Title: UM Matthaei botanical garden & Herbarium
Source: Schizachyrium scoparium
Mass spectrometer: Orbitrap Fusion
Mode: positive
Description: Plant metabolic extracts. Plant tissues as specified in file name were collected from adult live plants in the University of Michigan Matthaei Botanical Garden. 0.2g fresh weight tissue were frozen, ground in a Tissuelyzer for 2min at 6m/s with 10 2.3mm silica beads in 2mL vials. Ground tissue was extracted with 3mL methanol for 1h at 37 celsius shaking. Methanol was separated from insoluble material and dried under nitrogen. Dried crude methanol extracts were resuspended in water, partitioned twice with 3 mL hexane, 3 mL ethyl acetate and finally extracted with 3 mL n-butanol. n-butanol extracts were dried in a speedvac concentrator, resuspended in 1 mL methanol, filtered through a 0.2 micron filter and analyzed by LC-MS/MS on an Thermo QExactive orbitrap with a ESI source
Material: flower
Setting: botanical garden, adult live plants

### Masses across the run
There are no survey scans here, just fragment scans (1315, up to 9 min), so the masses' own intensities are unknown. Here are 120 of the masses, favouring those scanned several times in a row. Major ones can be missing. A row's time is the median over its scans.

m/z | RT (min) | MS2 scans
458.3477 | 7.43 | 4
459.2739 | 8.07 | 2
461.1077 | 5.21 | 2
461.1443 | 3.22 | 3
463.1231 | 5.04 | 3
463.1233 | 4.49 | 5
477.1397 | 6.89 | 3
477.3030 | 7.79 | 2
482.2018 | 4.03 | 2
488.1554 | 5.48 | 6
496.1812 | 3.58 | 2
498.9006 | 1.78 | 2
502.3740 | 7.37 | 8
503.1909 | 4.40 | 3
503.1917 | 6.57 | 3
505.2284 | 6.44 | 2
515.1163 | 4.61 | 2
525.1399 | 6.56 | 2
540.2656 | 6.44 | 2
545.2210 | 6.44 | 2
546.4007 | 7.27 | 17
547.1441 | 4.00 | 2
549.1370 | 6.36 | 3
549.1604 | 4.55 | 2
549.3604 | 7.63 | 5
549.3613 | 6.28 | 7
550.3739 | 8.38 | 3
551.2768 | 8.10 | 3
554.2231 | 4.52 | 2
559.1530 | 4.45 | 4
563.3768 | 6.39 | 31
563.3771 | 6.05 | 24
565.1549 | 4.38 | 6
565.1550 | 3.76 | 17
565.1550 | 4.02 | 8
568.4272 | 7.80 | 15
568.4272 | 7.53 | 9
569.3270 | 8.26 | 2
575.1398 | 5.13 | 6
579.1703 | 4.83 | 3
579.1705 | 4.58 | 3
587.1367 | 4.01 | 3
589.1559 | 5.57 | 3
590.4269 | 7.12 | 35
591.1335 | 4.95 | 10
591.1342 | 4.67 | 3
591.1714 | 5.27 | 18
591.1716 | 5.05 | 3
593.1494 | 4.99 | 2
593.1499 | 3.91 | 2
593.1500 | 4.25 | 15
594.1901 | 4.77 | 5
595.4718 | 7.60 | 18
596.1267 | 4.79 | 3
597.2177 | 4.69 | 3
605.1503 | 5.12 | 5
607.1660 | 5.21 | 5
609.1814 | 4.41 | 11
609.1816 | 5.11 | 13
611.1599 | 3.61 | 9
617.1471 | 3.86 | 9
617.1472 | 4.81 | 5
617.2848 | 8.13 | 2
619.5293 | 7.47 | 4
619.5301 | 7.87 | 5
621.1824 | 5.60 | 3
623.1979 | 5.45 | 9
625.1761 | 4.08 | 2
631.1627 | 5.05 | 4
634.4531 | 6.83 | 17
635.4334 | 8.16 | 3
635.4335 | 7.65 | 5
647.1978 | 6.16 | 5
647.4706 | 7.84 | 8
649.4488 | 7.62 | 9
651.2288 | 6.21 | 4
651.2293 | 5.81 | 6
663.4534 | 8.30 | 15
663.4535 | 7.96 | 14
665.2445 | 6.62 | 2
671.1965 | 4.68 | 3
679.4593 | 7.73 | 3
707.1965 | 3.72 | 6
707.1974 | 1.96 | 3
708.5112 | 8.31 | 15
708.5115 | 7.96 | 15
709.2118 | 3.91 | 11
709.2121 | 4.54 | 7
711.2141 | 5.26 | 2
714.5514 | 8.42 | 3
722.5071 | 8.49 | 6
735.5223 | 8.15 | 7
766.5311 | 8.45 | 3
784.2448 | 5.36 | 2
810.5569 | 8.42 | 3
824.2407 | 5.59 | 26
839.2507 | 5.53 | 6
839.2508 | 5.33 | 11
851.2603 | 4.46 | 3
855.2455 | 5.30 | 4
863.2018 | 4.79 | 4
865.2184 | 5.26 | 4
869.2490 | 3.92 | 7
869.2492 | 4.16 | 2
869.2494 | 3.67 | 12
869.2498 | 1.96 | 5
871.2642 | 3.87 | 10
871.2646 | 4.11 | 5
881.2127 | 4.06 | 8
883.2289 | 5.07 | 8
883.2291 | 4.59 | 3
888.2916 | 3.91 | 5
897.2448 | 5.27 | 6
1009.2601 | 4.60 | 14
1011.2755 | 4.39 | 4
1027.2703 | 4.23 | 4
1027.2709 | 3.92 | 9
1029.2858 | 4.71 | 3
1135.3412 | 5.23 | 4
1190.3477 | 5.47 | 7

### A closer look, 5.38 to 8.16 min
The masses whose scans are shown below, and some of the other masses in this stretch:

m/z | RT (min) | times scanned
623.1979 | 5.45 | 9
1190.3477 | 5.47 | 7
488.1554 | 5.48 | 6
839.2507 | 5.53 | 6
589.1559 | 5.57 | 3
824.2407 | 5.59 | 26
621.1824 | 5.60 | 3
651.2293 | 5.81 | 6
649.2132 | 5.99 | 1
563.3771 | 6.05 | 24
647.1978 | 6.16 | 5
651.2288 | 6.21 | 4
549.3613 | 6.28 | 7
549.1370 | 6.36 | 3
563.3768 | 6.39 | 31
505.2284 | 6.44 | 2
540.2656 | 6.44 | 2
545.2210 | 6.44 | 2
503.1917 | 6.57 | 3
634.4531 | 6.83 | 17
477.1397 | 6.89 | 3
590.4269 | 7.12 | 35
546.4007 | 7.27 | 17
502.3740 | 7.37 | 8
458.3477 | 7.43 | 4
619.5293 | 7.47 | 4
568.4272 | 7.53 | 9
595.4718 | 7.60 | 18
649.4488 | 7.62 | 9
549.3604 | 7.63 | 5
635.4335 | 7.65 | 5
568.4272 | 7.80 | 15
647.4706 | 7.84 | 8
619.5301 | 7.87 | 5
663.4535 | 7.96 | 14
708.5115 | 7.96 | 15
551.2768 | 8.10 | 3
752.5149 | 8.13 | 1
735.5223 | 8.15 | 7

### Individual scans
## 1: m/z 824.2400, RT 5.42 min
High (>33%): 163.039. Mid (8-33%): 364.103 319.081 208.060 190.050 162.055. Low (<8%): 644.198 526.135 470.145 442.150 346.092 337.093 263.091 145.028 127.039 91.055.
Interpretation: Ion C40H42NO18+, likely [M+H]+ of C40H41NO18; structure open. Estimated probability 0.86.

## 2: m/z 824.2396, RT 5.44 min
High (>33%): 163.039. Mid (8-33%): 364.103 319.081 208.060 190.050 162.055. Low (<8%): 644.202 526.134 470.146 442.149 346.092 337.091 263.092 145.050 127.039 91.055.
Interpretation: Ion C40H42NO18+, likely [M+H]+ of C40H41NO18; structure open. Estimated probability 0.86.

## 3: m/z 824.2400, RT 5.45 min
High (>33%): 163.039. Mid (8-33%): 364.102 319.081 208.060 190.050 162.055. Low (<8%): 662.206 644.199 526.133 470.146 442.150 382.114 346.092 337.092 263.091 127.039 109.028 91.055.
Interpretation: Ion C40H42NO18+, likely [M+H]+ of C40H41NO18; structure open. Estimated probability 0.86.

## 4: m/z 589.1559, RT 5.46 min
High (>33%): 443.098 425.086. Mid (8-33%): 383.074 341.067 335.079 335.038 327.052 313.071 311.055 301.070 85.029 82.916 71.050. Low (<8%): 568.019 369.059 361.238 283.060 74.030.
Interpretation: Precursor loses C6H10O4 to 443.098. Ion C28H29O14+, likely [M+H]+ of C28H28O14; structure open. Estimated probability 0.73. Class: Flavonoids.

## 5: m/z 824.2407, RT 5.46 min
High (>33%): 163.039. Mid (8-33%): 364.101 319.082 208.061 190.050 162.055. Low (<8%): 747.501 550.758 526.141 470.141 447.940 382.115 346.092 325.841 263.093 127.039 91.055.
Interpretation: Ion C40H42NO18+, likely [M+H]+ of C40H41NO18; structure open. Estimated probability 0.86.

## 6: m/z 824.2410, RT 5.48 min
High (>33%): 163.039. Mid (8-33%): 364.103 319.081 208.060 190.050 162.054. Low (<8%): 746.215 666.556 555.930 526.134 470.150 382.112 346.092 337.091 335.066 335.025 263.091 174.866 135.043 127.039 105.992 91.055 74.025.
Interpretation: Ion C40H42NO18+, likely [M+H]+ of C40H41NO18; structure open. Estimated probability 0.85.

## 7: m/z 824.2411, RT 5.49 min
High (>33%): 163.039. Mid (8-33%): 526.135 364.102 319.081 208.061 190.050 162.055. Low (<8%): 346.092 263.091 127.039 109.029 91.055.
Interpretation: Ion C40H42NO18+, likely [M+H]+ of C40H41NO18; structure open. Estimated probability 0.86.

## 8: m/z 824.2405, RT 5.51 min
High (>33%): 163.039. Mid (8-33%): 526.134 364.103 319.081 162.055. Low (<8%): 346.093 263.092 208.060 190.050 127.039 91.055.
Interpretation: Ion C40H42NO18+, likely [M+H]+ of C40H41NO18; structure open. Estimated probability 0.86.

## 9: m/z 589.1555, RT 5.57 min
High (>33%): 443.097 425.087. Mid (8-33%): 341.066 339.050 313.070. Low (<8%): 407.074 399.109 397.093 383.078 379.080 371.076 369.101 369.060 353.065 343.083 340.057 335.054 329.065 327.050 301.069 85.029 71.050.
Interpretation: Ion C28H29O14+, likely [M+H]+ of C28H28O14; structure open. Estimated probability 0.77. Class: Flavonoids.

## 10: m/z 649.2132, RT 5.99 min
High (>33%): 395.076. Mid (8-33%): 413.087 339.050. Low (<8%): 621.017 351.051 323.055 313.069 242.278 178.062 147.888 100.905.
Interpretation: Tentative composition C31H37O15+. Estimated probability 0.57.

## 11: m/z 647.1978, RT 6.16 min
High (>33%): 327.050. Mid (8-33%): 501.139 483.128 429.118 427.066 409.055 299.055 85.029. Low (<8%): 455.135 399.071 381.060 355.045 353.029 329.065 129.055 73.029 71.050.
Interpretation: Small ions: 85.029 C4H5O2+, 71.050 C4H7O+. Candidate ion formulas, none certain: C31H35O15+, score 0.86. Top candidate: [M+H]+ of C31H34O15.

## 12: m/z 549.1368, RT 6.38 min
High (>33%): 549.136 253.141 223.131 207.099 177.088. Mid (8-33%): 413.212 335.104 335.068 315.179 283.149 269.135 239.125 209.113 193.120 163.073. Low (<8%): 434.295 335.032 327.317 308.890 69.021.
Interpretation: Tentative composition C27H26NaO11+. Estimated probability 0.51.

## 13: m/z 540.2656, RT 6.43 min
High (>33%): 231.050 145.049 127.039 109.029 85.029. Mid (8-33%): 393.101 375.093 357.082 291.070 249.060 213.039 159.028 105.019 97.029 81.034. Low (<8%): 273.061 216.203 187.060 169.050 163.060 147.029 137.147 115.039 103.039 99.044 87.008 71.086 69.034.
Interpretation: Ion C23H42NO13+, likely [M+NH4]+ of C23H38O13; structure open. Estimated probability 1.00.

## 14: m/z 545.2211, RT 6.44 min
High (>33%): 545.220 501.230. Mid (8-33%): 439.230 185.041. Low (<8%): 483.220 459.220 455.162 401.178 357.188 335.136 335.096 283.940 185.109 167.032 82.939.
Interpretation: Elutes with scan 13, and together they fit one molecule, C23H38O13, as [M+NH4]+ there and [M+Na]+ here. So this ion is probably C23H38NaO13+.

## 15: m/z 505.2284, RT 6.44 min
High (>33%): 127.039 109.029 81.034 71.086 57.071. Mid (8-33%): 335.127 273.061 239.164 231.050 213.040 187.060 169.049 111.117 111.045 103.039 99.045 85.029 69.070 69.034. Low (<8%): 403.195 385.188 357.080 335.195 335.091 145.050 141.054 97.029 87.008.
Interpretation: Ion C23H37O12+, likely [M+H]+ of C23H36O12; structure open. Estimated probability 0.75.

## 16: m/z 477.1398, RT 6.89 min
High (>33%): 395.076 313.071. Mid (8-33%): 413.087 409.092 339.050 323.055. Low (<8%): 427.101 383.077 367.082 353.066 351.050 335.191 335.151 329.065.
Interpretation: Tentative composition C23H25O11+. Estimated probability 0.51.

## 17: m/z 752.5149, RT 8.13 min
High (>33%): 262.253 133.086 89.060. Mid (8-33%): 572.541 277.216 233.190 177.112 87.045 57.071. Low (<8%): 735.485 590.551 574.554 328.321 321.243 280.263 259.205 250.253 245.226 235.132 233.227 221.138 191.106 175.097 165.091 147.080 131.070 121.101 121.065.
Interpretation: The ion is C38H74NO13+. Estimated probability 0.99.

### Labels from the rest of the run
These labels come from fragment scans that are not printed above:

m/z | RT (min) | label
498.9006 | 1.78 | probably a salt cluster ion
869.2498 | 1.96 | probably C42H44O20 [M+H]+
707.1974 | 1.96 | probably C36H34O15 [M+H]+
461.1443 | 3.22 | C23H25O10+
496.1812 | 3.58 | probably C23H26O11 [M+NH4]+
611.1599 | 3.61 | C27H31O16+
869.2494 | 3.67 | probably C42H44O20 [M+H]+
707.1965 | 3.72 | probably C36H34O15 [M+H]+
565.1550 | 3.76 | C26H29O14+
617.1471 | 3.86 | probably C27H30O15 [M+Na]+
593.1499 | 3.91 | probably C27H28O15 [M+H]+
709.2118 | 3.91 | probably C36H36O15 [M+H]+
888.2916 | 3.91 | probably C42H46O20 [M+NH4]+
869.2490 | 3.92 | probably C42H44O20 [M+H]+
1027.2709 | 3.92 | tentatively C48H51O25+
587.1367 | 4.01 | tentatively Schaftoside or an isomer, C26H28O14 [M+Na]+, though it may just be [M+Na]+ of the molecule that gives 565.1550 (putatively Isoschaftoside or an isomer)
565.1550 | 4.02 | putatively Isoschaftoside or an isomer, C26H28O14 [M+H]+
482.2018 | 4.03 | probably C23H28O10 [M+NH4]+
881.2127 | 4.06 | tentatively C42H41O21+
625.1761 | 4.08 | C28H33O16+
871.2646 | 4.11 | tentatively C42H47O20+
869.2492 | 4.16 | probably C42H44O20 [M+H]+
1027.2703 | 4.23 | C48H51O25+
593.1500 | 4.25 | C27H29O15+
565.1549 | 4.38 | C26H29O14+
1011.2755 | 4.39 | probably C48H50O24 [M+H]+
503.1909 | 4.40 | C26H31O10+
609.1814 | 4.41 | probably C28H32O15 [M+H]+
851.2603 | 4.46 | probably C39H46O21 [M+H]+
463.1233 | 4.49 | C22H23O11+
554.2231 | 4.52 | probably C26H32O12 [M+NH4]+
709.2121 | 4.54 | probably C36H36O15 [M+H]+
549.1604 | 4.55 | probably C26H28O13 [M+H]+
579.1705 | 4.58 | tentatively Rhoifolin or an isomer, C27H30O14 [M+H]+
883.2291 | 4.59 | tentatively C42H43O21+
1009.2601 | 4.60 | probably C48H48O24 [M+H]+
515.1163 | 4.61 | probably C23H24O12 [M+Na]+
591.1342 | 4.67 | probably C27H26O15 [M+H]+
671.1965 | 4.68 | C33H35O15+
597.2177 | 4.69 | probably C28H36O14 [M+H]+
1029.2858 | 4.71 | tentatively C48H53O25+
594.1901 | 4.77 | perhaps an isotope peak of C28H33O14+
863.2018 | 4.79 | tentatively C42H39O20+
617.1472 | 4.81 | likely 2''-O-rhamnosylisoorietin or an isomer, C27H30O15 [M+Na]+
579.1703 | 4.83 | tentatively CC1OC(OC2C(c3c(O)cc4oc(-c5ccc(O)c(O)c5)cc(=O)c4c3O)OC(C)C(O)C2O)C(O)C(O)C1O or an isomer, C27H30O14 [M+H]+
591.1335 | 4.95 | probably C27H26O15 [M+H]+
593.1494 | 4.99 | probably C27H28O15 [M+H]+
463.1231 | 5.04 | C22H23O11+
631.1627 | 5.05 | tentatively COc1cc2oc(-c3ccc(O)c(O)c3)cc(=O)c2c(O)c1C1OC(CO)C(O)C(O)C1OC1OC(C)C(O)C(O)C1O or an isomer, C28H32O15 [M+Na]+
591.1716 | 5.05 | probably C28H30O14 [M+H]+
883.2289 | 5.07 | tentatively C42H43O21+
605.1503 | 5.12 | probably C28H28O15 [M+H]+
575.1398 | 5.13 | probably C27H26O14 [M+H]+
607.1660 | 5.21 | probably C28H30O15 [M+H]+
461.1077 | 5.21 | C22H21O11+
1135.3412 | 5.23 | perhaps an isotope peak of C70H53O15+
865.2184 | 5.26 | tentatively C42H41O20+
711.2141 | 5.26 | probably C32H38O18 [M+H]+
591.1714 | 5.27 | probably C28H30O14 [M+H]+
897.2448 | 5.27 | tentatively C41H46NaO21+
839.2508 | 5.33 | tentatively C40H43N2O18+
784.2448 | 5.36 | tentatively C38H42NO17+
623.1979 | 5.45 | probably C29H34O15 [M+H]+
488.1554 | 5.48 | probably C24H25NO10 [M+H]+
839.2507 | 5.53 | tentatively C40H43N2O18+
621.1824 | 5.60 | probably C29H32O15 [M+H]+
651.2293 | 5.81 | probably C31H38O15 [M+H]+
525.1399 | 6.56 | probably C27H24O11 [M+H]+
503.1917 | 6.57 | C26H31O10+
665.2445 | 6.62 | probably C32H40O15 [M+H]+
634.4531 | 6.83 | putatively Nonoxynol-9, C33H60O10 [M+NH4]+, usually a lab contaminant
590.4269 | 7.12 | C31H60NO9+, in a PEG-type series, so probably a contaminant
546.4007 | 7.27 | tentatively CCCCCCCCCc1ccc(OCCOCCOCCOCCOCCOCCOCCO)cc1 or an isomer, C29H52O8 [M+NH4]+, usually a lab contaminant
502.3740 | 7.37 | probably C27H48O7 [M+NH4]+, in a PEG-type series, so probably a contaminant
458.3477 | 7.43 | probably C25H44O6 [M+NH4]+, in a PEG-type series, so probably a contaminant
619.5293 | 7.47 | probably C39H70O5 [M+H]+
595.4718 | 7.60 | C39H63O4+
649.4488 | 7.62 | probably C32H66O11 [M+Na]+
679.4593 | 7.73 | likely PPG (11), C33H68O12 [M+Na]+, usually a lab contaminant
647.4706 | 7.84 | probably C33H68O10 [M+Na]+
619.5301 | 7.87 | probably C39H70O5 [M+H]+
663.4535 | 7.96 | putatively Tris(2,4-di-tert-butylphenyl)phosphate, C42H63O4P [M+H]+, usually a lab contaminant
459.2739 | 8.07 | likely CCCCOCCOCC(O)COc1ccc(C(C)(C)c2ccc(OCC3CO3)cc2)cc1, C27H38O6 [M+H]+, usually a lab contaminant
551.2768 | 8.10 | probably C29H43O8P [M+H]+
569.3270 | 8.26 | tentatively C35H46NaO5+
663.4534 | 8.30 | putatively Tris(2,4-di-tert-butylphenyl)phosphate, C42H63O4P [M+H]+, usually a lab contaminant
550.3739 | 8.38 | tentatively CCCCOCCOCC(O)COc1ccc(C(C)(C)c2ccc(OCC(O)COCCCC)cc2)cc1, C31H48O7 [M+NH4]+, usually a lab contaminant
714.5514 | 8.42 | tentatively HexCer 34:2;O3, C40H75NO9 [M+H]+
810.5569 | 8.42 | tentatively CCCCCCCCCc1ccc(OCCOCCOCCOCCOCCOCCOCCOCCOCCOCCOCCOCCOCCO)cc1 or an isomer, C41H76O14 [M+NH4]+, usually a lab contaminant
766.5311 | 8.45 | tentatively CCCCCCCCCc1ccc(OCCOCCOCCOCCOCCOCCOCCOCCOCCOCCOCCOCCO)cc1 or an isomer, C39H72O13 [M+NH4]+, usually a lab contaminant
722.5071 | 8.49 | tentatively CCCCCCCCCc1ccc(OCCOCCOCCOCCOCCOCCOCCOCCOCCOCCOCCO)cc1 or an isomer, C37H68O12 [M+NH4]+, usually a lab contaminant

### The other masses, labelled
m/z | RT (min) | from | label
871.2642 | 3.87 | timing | probably [M+H]+ of the molecule that gives 888.2916 (C42H46O20)
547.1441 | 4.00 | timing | probably [M+H-H2O]+ of the molecule that gives 565.1550 (putatively Isoschaftoside or an isomer)
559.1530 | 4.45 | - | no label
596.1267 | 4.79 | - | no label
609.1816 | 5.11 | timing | probably [M+H]+ of the molecule that gives 631.1627 (C28H32O15)
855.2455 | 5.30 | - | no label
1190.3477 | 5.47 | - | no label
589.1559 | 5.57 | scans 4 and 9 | probably C28H28O14 [M+H]+
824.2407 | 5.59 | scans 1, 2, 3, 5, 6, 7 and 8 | probably C40H41NO18 [M+H]+
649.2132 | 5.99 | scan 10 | tentatively C31H37O15+
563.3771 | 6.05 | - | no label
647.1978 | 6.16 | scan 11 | no label
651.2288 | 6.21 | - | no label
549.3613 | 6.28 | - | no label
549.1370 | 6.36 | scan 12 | tentatively C27H26NaO11+
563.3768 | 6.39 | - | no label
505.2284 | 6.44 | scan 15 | probably C23H36O12 [M+H]+
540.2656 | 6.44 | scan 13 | probably C23H38O13 [M+NH4]+
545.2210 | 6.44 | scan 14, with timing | probably [M+Na]+ of the molecule that gives 540.2656 (C23H38O13)
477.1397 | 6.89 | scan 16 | tentatively C23H25O11+
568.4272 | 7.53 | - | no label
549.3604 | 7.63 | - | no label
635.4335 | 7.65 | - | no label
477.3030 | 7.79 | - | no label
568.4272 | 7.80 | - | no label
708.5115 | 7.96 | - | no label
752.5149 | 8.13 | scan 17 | C38H74NO13+
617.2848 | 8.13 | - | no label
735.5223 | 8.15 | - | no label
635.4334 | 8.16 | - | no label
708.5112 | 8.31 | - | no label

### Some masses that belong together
- At 3.91 min, 2 masses probably come from one molecule, C42H46O20: 888.2916 [M+NH4]+ and 871.2642 [M+H]+.
- At 4.02 min, 2 masses probably come from one molecule, putatively Isoschaftoside or an isomer (C26H28O14): 565.1550 [M+H]+ and 547.1441 [M+H-H2O]+.
- At 5.05 min, 2 masses probably come from one molecule, tentatively COc1cc2oc(-c3ccc(O)c(O)c3)cc(=O)c2c(O)c1C1OC(CO)C(O)C(O)C1OC1OC(C)C(O)C(O)C1O or an isomer (C28H32O15): 631.1627 [M+Na]+ and 609.1816 [M+H]+.
- At 6.44 min, 2 masses probably come from one molecule, C23H38O13: 540.2656 [M+NH4]+ and 545.2210 [M+Na]+.